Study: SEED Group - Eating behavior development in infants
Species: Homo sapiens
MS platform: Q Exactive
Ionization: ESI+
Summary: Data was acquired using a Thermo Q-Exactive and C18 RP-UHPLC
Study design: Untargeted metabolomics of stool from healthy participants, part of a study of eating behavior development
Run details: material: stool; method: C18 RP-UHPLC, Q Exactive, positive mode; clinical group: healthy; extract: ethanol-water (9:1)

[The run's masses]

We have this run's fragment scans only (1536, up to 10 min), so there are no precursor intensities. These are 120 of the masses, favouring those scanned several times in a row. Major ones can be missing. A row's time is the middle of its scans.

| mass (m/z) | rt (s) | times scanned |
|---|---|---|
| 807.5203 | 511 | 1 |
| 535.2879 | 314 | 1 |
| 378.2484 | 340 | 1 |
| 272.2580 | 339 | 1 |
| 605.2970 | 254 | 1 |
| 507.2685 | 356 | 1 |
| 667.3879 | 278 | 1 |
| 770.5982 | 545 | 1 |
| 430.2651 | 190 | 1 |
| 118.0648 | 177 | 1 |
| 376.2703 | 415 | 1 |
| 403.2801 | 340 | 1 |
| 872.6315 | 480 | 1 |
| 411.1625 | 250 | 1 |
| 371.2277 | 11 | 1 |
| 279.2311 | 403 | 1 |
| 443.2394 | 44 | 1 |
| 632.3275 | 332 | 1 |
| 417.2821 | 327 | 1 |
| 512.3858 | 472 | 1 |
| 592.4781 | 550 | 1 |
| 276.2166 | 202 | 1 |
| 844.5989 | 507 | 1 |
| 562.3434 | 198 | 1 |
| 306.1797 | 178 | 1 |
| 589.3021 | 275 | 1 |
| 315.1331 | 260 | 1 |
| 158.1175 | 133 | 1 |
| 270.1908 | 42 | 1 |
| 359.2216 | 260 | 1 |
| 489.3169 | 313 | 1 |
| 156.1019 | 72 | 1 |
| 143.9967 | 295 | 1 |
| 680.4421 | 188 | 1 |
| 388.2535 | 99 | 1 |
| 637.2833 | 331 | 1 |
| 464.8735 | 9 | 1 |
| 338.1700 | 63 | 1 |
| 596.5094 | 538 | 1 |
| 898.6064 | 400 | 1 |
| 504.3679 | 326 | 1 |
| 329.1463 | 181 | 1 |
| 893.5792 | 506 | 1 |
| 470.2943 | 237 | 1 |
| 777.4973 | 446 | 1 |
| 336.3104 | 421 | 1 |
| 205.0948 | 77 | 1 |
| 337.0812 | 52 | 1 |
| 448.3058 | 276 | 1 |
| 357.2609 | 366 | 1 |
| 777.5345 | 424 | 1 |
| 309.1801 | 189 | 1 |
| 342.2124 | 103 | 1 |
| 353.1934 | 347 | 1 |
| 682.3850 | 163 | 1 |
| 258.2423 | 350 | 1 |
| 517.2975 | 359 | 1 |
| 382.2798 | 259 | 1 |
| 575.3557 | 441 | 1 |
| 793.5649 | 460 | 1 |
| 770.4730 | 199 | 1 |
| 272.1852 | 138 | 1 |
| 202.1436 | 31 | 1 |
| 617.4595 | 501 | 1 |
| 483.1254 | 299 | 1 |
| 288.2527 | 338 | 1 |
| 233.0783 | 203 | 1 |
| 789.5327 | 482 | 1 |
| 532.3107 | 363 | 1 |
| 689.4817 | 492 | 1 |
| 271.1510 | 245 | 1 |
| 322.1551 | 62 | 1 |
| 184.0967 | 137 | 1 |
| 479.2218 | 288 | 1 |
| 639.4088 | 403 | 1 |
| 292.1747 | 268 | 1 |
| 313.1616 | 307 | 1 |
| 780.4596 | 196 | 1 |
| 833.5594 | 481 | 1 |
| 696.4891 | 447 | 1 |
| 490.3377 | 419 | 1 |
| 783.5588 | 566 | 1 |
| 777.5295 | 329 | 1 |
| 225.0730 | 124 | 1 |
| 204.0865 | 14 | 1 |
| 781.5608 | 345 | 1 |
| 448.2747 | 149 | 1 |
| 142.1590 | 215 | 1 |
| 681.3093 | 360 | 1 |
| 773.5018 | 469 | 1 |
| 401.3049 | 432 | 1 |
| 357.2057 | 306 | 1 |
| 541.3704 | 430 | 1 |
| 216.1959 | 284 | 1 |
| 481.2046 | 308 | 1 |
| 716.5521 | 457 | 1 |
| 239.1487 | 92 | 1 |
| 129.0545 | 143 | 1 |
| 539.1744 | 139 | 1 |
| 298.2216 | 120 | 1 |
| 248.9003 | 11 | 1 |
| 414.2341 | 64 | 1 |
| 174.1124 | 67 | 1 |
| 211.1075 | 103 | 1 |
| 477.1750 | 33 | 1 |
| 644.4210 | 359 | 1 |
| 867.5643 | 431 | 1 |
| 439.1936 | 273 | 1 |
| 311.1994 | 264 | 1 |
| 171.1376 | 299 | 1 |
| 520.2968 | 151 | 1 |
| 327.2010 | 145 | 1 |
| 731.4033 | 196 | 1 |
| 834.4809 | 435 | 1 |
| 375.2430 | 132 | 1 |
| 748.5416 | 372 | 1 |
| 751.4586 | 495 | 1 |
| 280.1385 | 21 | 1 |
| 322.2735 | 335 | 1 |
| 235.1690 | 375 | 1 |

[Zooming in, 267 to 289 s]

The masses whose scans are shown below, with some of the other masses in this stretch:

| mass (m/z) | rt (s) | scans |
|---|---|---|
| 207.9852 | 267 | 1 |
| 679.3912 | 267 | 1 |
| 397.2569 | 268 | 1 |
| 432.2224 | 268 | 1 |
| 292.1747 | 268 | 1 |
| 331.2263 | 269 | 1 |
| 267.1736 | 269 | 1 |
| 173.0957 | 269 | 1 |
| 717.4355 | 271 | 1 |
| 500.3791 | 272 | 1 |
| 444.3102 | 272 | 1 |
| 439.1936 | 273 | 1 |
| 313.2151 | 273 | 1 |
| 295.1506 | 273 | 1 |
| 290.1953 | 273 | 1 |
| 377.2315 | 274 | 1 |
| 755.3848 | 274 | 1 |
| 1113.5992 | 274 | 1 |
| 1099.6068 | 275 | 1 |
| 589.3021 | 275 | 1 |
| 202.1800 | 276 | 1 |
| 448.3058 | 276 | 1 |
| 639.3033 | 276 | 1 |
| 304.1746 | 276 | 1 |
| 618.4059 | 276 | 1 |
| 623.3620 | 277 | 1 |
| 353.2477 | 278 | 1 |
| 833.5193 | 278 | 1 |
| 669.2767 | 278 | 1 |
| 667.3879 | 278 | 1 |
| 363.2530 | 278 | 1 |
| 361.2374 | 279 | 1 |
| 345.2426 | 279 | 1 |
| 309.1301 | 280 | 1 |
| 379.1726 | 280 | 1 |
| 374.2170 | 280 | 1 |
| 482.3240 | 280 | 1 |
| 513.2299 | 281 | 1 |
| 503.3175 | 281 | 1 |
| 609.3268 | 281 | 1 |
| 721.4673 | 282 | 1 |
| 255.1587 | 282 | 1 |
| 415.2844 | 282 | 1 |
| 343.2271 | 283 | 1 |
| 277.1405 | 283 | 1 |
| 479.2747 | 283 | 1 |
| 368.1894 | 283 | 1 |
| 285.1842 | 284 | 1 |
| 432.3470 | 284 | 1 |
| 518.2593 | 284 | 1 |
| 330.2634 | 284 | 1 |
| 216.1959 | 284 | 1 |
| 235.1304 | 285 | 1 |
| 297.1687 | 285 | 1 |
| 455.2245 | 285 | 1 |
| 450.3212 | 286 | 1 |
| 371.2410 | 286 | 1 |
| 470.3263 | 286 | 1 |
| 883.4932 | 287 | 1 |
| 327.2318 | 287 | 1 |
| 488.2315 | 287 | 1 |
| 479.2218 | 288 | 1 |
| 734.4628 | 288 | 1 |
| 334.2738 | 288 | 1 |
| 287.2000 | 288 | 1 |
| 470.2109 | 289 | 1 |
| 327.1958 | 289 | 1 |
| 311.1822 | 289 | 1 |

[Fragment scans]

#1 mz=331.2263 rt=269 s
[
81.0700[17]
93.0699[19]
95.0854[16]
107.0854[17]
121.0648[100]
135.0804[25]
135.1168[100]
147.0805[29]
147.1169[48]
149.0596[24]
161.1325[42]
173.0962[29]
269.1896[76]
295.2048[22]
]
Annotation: Level 3: related to the [M+H]+ ion of Boldenone, CC12C=CC(=O)C=C1CCC1C2CCC2(C)C(O)CCC12, with +C2H4O (+44.0262 Da). Likely C21H30O3, observed as [M+H]+. Treat the relationship as a lead only.
Peak formulas, by exact mass:
m/z 295.2048 C21H27O+ loss of 2 H2O
m/z 269.1896 C19H25O+ loss of C2H6O2
m/z 173.0962 C12H13O+
m/z 161.1325 C12H17+
m/z 147.1169 C11H15+
m/z 147.0805 C10H11O+
m/z 135.1168 C10H15+
m/z 135.0804 C9H11O+
m/z 121.0648 C8H9O+
m/z 107.0854 C8H11+
m/z 95.0854 C7H11+
m/z 93.0699 C7H9+
m/z 81.0700 C6H9+

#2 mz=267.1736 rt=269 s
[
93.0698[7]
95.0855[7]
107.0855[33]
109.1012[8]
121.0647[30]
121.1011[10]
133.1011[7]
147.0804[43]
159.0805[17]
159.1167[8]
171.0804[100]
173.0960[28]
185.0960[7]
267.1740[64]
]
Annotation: The ion is C19H23O+. (p = 1.00).
Peak formulas, by exact mass:
m/z 267.1740 precursor
m/z 185.0960 C13H13O+ loss of C6H10
m/z 173.0960 C12H13O+ loss of C7H10
m/z 171.0804 C12H11O+ loss of C7H12
m/z 159.1167 C12H15+
m/z 159.0805 C11H11O+
m/z 147.0804 C10H11O+
m/z 121.1011 C9H13+
m/z 121.0647 C8H9O+
m/z 109.1012 C8H13+
m/z 107.0855 C8H11+
m/z 95.0855 C7H11+
m/z 93.0698 C7H9+

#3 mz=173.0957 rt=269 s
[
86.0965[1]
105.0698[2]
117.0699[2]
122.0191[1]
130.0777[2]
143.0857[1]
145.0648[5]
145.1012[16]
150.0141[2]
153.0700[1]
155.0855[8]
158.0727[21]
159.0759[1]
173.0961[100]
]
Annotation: The ion is C12H13O+. (p = 0.99).
Peak formulas, by exact mass:
m/z 173.0961 precursor
m/z 158.0727 C11H10O+•
m/z 155.0855 C12H11+ loss of H2O
m/z 145.1012 C11H13+ loss of CO
m/z 145.0648 C10H9O+ loss of C2H4
m/z 143.0857 C11H11+ loss of CH2O
m/z 117.0699 C9H9+ loss of C3H4O
m/z 105.0698 C8H9+ loss of C4H4O

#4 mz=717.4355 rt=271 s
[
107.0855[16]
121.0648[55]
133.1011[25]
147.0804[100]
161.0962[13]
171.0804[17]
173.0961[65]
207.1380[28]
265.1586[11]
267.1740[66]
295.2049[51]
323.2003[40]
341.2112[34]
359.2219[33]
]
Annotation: Best ion formula, uncertain: C44H61O8+. (p = 0.54).
Peak formulas, by exact mass:
m/z 359.2219 C22H31O4+
m/z 341.2112 C22H29O3+
m/z 323.2003 C22H27O2+
m/z 295.2049 C21H27O+
m/z 267.1740 C19H23O+
m/z 265.1586 C19H21O+
m/z 207.1380 C13H19O2+
m/z 173.0961 C12H13O+
m/z 171.0804 C12H11O+
m/z 161.0962 C11H13O+
m/z 147.0804 C10H11O+
m/z 121.0648 C8H9O+
m/z 107.0855 C8H11+

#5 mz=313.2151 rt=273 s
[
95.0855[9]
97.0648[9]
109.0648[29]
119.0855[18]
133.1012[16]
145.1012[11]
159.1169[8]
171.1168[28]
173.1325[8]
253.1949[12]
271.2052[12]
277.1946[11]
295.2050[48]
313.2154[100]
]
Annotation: The ion is C21H29O2+. (p = 1.00).
Peak formulas, by exact mass:
m/z 313.2154 precursor
m/z 295.2050 C21H27O+ loss of H2O
m/z 277.1946 C21H25+ loss of 2 H2O
m/z 271.2052 C19H27O+ loss of C2H2O
m/z 253.1949 C19H25+ loss of C2H4O2
m/z 173.1325 C13H17+
m/z 171.1168 C13H15+
m/z 159.1169 C12H15+
m/z 145.1012 C11H13+
m/z 119.0855 C9H11+
m/z 109.0648 C7H9O+
m/z 97.0648 C6H9O+
m/z 95.0855 C7H11+

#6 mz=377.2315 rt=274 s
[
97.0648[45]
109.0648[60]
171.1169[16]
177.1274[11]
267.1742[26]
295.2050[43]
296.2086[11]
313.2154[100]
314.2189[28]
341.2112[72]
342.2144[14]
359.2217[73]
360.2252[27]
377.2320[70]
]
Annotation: The ion is C22H33O5+. (p = 0.99).
Peak formulas, by exact mass:
m/z 377.2320 precursor
m/z 359.2217 C22H31O4+ loss of H2O
m/z 341.2112 C22H29O3+ loss of 2 H2O
m/z 313.2154 C21H29O2+ loss of CH2O2 + H2O
m/z 295.2050 C21H27O+
m/z 267.1742 C19H23O+
m/z 177.1274 C12H17O+
m/z 171.1169 C13H15+
m/z 109.0648 C7H9O+
m/z 97.0648 C6H9O+

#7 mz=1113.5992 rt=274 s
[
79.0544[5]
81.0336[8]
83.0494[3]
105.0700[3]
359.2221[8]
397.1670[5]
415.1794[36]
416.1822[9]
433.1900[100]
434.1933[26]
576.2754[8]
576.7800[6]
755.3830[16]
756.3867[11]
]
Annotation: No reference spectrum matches. Formula: undetermined. Low-mass fragments fit 81.0336 C5H5O+, 79.0544 C6H7+.

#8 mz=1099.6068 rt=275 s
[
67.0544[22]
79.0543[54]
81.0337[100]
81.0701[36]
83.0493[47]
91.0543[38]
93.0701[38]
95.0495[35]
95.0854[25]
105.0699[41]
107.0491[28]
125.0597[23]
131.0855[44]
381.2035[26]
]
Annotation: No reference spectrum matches. Formula: undetermined. Low-mass fragments fit 131.0855 C10H11+, 105.0699 C8H9+, 95.0854 C7H11+, 95.0495 C6H7O+, 93.0701 C7H9+, 91.0543 C7H7+, 83.0493 C5H7O+, 81.0701 C6H9+, 81.0337 C5H5O+, 79.0543 C6H7+, 67.0544 C5H7+.

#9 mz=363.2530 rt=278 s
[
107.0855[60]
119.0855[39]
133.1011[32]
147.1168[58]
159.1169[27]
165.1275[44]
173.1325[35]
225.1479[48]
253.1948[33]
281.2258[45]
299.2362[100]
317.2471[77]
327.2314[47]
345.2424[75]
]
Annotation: Ion C22H35O4+, likely [M+H]+ of C22H34O4; structure open. (p = 0.80).
Peak formulas, by exact mass:
m/z 345.2424 C22H33O3+ loss of H2O
m/z 327.2314 C22H31O2+ loss of 2 H2O
m/z 317.2471 C21H33O2+ loss of CH2O2
m/z 299.2362 C21H31O+ loss of CH2O2 + H2O
m/z 281.2258 C21H29+
m/z 253.1948 C19H25+
m/z 225.1479 C13H21O3+
m/z 173.1325 C13H17+
m/z 165.1275 C11H17O+
m/z 159.1169 C12H15+
m/z 147.1168 C11H15+
m/z 119.0855 C9H11+
m/z 107.0855 C8H11+

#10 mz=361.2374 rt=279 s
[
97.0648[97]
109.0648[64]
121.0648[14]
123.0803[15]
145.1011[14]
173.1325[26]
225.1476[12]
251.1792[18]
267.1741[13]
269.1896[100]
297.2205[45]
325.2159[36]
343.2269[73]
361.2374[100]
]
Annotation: The ion is C22H33O4+. (p = 1.00).
Peak formulas, by exact mass:
m/z 361.2374 precursor
m/z 343.2269 C22H31O3+ loss of H2O
m/z 325.2159 C22H29O2+ loss of 2 H2O
m/z 297.2205 C21H29O+ loss of CH2O2 + H2O
m/z 269.1896 C19H25O+ loss of C3H8O3
m/z 267.1741 C19H23O+
m/z 251.1792 C19H23+
m/z 225.1476 C13H21O3+
m/z 173.1325 C13H17+
m/z 145.1011 C11H13+
m/z 123.0803 C8H11O+
m/z 121.0648 C8H9O+
m/z 109.0648 C7H9O+
m/z 97.0648 C6H9O+

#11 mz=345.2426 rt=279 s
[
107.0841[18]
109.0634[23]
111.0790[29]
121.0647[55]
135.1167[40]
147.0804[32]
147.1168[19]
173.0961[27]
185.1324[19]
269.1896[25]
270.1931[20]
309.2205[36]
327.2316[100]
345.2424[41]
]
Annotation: Appears at about the same time as scan 9, and the two masses fit one molecule, C22H34O4, as [M+H]+ there and [M+H-H2O]+ here. That would make the ion C22H33O3+.
Peak formulas, by exact mass:
m/z 345.2424 precursor
m/z 327.2316 C22H31O2+ loss of H2O
m/z 309.2205 C22H29O+ loss of 2 H2O
m/z 269.1896 C19H25O+ loss of C3H8O2
m/z 185.1324 C14H17+
m/z 173.0961 C12H13O+
m/z 147.1168 C11H15+
m/z 147.0804 C10H11O+
m/z 135.1167 C10H15+
m/z 121.0647 C8H9O+

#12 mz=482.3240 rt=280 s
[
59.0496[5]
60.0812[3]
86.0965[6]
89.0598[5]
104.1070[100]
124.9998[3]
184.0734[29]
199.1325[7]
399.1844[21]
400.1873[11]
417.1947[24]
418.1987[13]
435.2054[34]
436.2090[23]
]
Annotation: Best ion formula, uncertain: C28H45NNaO4+. Another ion of the same compound would help confirm this. (p = 0.66).
Peak formulas, by exact mass:
m/z 199.1325 C11H19O3+
m/z 104.1070 C5H14NO+
m/z 86.0965 C5H12N+
m/z 59.0496 C3H7O+

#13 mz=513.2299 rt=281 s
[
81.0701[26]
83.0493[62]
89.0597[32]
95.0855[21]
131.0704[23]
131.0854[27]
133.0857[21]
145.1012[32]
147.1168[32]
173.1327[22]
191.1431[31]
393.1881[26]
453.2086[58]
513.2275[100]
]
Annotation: Ion C23H38NaO11+, likely [M+Na]+ of C23H38O11; structure open. Another ion of the same compound would help confirm this. (p = 0.77).
Peak formulas, by exact mass:
m/z 513.2275 precursor
m/z 453.2086 C21H34NaO9+ loss of C2H4O2
m/z 393.1881 C19H30NaO7+
m/z 191.1431 C13H19O+
m/z 173.1327 C13H17+
m/z 147.1168 C11H15+
m/z 145.1012 C11H13+
m/z 131.0854 C10H11+
m/z 131.0704 C6H11O3+
m/z 95.0855 C7H11+
m/z 89.0597 C4H9O2+
m/z 83.0493 C5H7O+
m/z 81.0701 C6H9+

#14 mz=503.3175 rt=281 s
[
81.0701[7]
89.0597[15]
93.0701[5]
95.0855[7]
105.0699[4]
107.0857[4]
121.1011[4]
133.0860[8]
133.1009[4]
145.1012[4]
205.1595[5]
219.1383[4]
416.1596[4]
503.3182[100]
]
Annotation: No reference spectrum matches. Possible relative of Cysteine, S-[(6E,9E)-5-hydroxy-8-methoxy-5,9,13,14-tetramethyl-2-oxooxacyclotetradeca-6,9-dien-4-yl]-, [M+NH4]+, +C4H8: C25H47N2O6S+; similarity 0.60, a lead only. Formula: undetermined. Low-mass fragments fit 145.1012 C11H13+, 121.1011 C9H13+, 107.0857 C8H11+, 105.0699 C8H9+, 95.0855 C7H11+, 93.0701 C7H9+, 89.0597 C4H9O2+, 81.0701 C6H9+.

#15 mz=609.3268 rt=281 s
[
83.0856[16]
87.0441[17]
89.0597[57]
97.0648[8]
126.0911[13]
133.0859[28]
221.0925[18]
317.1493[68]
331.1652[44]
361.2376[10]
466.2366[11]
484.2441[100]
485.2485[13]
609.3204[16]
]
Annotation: Ion C33H45N4O7+, likely [M+H]+ of C33H44N4O7; structure open. (p = 0.93).
Peak formulas, by exact mass:
m/z 484.2441 C26H34N3O6+
m/z 466.2366 C31H32NO3+
m/z 331.1652 C18H23N2O4+
m/z 317.1493 C17H21N2O4+
m/z 221.0925 C11H13N2O3+
m/z 126.0911 C7H12NO+
m/z 97.0648 C6H9O+
m/z 87.0441 C4H7O2+
m/z 83.0856 C6H11+

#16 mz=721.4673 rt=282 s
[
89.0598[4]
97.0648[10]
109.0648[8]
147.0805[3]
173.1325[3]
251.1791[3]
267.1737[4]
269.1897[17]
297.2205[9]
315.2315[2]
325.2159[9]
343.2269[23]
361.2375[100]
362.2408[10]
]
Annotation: The ion is C44H65O8+. (p = 0.94).
Peak formulas, by exact mass:
m/z 361.2375 C22H33O4+
m/z 343.2269 C22H31O3+
m/z 325.2159 C22H29O2+
m/z 297.2205 C21H29O+
m/z 269.1897 C19H25O+
m/z 109.0648 C7H9O+
m/z 97.0648 C6H9O+

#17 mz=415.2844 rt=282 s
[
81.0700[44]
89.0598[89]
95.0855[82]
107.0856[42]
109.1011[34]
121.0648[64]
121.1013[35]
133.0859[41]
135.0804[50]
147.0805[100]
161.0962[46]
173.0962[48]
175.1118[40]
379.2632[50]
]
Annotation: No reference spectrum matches. Formula: undetermined. Mass differences fit 2 H2O to 379.2632. Low-mass fragments fit 121.1013 C9H13+, 109.1011 C8H13+, 107.0856 C8H11+, 95.0855 C7H11+, 89.0598 C4H9O2+, 81.0700 C6H9+.

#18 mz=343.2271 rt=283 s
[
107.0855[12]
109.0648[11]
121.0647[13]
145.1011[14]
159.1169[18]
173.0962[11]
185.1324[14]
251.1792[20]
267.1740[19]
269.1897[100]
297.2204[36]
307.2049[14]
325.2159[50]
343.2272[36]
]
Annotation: The ion is C22H31O3+. (p = 1.00).
Peak formulas, by exact mass:
m/z 343.2272 precursor
m/z 325.2159 C22H29O2+ loss of H2O
m/z 307.2049 C22H27O+ loss of 2 H2O
m/z 297.2204 C21H29O+ loss of CH2O2
m/z 269.1897 C19H25O+ loss of C3H6O2
m/z 267.1740 C19H23O+ loss of C3H8O2
m/z 251.1792 C19H23+ loss of C3H8O3
m/z 185.1324 C14H17+
m/z 173.0962 C12H13O+
m/z 159.1169 C12H15+
m/z 145.1011 C11H13+
m/z 121.0647 C8H9O+
m/z 109.0648 C7H9O+
m/z 107.0855 C8H11+

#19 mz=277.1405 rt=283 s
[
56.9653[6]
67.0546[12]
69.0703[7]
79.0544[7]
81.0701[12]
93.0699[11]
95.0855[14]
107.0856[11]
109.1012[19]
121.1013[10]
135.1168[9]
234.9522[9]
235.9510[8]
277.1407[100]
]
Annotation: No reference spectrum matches. Formula: undetermined. Low-mass fragments fit 135.1168 C10H15+, 121.1013 C9H13+, 109.1012 C8H13+, 107.0856 C8H11+, 95.0855 C7H11+, 93.0699 C7H9+, 81.0701 C6H9+, 79.0544 C6H7+, 69.0703 C5H9+, 67.0546 C5H7+.

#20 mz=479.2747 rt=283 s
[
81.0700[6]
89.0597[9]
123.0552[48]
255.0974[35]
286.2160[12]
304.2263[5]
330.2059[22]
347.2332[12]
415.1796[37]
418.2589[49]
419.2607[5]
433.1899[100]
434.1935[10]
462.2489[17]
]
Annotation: Best ion formula, uncertain: C25H39N2O7+. (p = 0.88).
Peak formulas, by exact mass:
m/z 462.2489 C25H36NO7+ loss of NH3
m/z 418.2589 C24H36NO5+ loss of CH3NO2
m/z 347.2332 C20H31N2O3+
m/z 330.2059 C20H28NO3+
m/z 304.2263 C19H30NO2+
m/z 286.2160 C19H28NO+
m/z 255.0974 C11H15N2O5+
m/z 123.0552 C6H7N2O+
m/z 81.0700 C6H9+

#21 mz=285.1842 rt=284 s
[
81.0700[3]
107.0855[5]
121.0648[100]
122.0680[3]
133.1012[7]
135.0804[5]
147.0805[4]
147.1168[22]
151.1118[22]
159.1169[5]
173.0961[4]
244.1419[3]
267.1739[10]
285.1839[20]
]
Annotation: C19H24O2, seen as [M+H]+. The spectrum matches Androsta-1,4-Dien-3,17-Dione, CC12C=CC(=O)C=C1CCC1C2CCC2(C)C(=O)CCC12 (MSI level 2).
Peak formulas, by exact mass:
m/z 285.1839 precursor
m/z 267.1739 C19H23O+ loss of H2O
m/z 173.0961 C12H13O+
m/z 159.1169 C12H15+
m/z 151.1118 C10H15O+
m/z 147.1168 C11H15+
m/z 147.0805 C10H11O+
m/z 135.0804 C9H11O+
m/z 121.0648 C8H9O+
m/z 107.0855 C8H11+
m/z 81.0700 C6H9+

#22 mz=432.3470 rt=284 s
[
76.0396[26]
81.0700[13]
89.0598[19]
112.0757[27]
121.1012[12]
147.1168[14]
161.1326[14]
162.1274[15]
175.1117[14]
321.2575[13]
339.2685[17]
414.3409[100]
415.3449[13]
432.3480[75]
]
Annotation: Ion C27H46NO3+, likely [M+H]+ of C27H45NO3; structure open. (p = 0.84).
Structure candidates for C27H45NO3 [M+H]+, most likely first:
CC(CCC(=O)NC1CC1)C1CCC2C3CC(O)C4CC(O)CCC4(C)C3CCC12C (in silico): 13%
CC(CCC(=O)NC1CC1)C1CCC2C3C(O)CC4CC(O)CCC4(C)C3CCC12C: 9%
CCON(C)C(=O)CCC(C)C1CCC2C3CC=C4CC(O)CCC4(C)C3CCC12C: 3%
none of these: 75%
Peak formulas, by exact mass:
m/z 432.3480 precursor
m/z 339.2685 C24H35O+
m/z 321.2575 C24H33+
m/z 175.1117 C12H15O+
m/z 162.1274 C11H16N+
m/z 161.1326 C12H17+
m/z 147.1168 C11H15+
m/z 121.1012 C9H13+
m/z 112.0757 C6H10NO+
m/z 81.0700 C6H9+
m/z 76.0396 C2H6NO2+

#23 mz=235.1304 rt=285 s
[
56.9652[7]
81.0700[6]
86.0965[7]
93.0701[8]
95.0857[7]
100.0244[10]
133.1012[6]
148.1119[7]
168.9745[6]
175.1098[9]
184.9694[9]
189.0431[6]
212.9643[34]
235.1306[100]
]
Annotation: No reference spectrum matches. Formula: undetermined. Mass differences fit C2H4O2 to 175.1098. Low-mass fragments fit 95.0857 C7H11+, 93.0701 C7H9+, 86.0965 C5H12N+, 81.0700 C6H9+.

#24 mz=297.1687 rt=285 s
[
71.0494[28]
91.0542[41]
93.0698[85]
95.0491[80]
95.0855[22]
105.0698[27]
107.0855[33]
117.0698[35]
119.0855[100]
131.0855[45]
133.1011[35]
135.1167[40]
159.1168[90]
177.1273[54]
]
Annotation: Precursor ion composition C16H25O5+; no structure assigned.
Peak formulas, by exact mass:
m/z 177.1273 C12H17O+
m/z 159.1168 C12H15+
m/z 135.1167 C10H15+
m/z 131.0855 C10H11+
m/z 119.0855 C9H11+
m/z 117.0698 C9H9+
m/z 107.0855 C8H11+
m/z 105.0698 C8H9+
m/z 95.0855 C7H11+
m/z 95.0491 C6H7O+
m/z 93.0698 C7H9+
m/z 91.0542 C7H7+
m/z 71.0494 C4H7O+

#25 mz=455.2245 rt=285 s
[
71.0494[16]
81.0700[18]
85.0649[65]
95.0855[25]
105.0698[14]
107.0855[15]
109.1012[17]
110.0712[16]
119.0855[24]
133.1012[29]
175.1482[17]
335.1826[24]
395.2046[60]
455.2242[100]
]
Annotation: Ion C21H36NaO9+, likely [M+Na]+ of C21H36O9; structure open. (p = 0.77).
Peak formulas, by exact mass:
m/z 455.2242 precursor
m/z 395.2046 C19H32NaO7+ loss of C2H4O2
m/z 335.1826 C17H28NaO5+
m/z 175.1482 C13H19+
m/z 119.0855 C9H11+
m/z 109.1012 C8H13+
m/z 107.0855 C8H11+
m/z 105.0698 C8H9+
m/z 95.0855 C7H11+
m/z 85.0649 C5H9O+
m/z 81.0700 C6H9+
m/z 71.0494 C4H7O+

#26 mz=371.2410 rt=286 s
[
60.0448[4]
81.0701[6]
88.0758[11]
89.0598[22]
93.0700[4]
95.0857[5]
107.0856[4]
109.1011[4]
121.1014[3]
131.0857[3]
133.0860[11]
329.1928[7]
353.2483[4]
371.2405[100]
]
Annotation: Best ion formula, uncertain: C20H35O6+. May be an in-source fragment. (p = 0.79).
Peak formulas, by exact mass:
m/z 371.2405 precursor
m/z 131.0857 C10H11+
m/z 121.1014 C9H13+
m/z 109.1011 C8H13+
m/z 107.0856 C8H11+
m/z 95.0857 C7H11+
m/z 93.0700 C7H9+
m/z 89.0598 C4H9O2+
m/z 81.0701 C6H9+

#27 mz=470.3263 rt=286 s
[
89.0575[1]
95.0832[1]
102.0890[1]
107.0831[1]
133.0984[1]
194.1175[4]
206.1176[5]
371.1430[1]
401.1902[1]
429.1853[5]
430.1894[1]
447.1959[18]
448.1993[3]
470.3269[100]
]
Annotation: The ion is C29H44NO4+. This scan alone may not settle the call.

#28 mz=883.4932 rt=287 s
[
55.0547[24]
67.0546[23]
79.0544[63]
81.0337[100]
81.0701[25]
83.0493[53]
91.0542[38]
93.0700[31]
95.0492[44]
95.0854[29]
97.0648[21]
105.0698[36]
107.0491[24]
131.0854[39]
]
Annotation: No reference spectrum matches. Formula: undetermined. Low-mass fragments fit 131.0854 C10H11+, 105.0698 C8H9+, 95.0854 C7H11+, 93.0700 C7H9+, 91.0542 C7H7+, 83.0493 C5H7O+, 81.0701 C6H9+, 81.0337 C5H5O+, 79.0544 C6H7+, 67.0546 C5H7+, 55.0547 C4H7+.

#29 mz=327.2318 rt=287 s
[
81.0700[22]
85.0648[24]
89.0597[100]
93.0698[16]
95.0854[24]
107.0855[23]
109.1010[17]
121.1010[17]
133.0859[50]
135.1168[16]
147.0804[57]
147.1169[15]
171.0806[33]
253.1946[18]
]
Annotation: The ion is C22H31O2+. (p = 0.99).
Structure candidates for C22H30O2 [M+H]+, most likely first:
C=C(C)C1CCC2C3CCC4=CC(=O)C=CC4(C)C3C(O)CC12C: 16%
CC=CC1(O)CCC2C3CCc4cc(OC)ccc4C3CCC21C: 5%
none of these: 79%
Peak formulas, by exact mass:
m/z 253.1946 C19H25+ loss of C3H6O2
m/z 171.0806 C12H11O+
m/z 147.1169 C11H15+
m/z 147.0804 C10H11O+
m/z 135.1168 C10H15+
m/z 121.1010 C9H13+
m/z 109.1010 C8H13+
m/z 107.0855 C8H11+
m/z 95.0854 C7H11+
m/z 93.0698 C7H9+
m/z 85.0648 C5H9O+
m/z 81.0700 C6H9+

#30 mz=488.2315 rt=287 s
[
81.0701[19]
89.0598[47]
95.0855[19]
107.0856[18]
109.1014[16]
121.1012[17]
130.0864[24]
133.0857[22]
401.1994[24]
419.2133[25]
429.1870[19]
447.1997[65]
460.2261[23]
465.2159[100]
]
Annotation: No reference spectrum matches. Formula: undetermined. Low-mass fragments fit 130.0864 C6H12NO2+, 121.1012 C9H13+, 109.1014 C8H13+, 107.0856 C8H11+, 95.0855 C7H11+, 89.0598 C4H9O2+, 81.0701 C6H9+.

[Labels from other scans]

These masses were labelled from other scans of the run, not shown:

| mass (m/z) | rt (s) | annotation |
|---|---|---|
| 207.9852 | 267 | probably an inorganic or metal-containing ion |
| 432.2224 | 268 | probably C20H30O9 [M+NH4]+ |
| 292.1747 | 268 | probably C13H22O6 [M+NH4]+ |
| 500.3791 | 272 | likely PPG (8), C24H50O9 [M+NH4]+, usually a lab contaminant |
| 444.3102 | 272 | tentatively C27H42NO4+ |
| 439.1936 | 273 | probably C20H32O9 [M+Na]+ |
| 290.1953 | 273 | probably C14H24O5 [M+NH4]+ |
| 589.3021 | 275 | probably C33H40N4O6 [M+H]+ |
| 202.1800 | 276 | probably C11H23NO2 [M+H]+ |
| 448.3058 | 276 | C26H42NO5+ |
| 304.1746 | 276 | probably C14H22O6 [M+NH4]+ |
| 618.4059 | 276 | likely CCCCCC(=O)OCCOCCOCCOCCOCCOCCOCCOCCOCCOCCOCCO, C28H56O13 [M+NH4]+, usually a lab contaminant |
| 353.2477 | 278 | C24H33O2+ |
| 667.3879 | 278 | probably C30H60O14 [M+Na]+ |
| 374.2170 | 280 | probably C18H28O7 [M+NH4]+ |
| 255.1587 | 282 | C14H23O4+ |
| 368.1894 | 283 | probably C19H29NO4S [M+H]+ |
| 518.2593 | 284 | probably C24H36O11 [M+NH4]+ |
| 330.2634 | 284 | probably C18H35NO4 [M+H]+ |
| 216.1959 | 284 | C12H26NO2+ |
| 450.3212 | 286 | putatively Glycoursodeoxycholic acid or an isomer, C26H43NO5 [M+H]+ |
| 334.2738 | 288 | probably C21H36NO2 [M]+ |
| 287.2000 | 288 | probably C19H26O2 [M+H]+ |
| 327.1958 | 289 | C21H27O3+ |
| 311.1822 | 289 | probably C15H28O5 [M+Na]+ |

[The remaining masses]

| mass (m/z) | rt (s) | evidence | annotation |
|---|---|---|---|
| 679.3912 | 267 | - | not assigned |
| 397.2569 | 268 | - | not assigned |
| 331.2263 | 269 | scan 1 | probably C21H30O3 [M+H]+ |
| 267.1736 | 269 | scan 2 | C19H23O+ |
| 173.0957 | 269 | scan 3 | C12H13O+ |
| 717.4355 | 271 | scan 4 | tentatively C44H61O8+ |
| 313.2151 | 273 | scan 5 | C21H29O2+ |
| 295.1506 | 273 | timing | probably [M+Na]+ of the molecule that gives 290.1953 (C14H24O5) |
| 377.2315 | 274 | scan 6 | C22H33O5+ |
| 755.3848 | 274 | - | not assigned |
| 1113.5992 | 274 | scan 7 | not assigned |
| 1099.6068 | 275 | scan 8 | not assigned |
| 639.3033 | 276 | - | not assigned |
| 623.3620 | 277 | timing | probably [M+Na]+ of the molecule that gives 618.4059 (likely CCCCCC(=O)OCCOCCOCCOCCOCCOCCOCCOCCOCCOCCOCCO), usually a lab contaminant |
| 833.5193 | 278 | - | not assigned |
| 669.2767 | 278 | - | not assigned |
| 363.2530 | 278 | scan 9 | probably C22H34O4 [M+H]+ |
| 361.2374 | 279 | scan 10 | C22H33O4+ |
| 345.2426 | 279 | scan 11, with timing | probably [M+H-H2O]+ of the molecule that gives 363.2530 (C22H34O4) |
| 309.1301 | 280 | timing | probably [M+Na]+ of the molecule that gives 304.1746 (C14H22O6) |
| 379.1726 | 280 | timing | probably [M+Na]+ of the molecule that gives 374.2170 (C18H28O7) |
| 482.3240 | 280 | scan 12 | tentatively C28H45NNaO4+ |
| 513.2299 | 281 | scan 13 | probably C23H38O11 [M+Na]+ |
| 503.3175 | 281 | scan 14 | not assigned |
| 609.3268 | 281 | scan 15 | probably C33H44N4O7 [M+H]+ |
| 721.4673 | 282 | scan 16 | C44H65O8+ |
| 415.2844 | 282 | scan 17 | not assigned |
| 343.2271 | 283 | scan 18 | C22H31O3+ |
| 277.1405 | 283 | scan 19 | not assigned |
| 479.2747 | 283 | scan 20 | tentatively C25H39N2O7+ |
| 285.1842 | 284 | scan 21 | putatively Androsta-1,4-Dien-3,17-Dione, C19H24O2 [M+H]+ |
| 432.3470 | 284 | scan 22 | probably C27H45NO3 [M+H]+ |
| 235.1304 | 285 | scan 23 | not assigned |
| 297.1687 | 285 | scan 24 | C16H25O5+ |
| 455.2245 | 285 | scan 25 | probably C21H36O9 [M+Na]+ |
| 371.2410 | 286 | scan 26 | tentatively C20H35O6+ |
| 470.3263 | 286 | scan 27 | probably C29H44NO4+ |
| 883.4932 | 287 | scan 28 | not assigned |
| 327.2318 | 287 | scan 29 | C22H31O2+ |
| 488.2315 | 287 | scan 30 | not assigned |
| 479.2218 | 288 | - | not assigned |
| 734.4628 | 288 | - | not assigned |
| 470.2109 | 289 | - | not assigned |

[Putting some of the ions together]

- At 273 s, 2 masses probably come from one molecule, C14H24O5: 290.1953 [M+NH4]+ and 295.1506 [M+Na]+.
- At 276 s, 2 masses probably come from one molecule, C14H22O6: 304.1746 [M+NH4]+ and 309.1301 [M+Na]+.
- At 276 s, 2 masses probably come from one molecule, likely CCCCCC(=O)OCCOCCOCCOCCOCCOCCOCCOCCOCCOCCOCCO (C28H56O13), usually a lab contaminant: 618.4059 [M+NH4]+ and 623.3620 [M+Na]+.
- At 278 s, 2 masses probably come from one molecule, C22H34O4: 363.2530 [M+H]+ and 345.2426 [M+H-H2O]+.
- At 280 s, 2 masses probably come from one molecule, C18H28O7: 374.2170 [M+NH4]+ and 379.1726 [M+Na]+.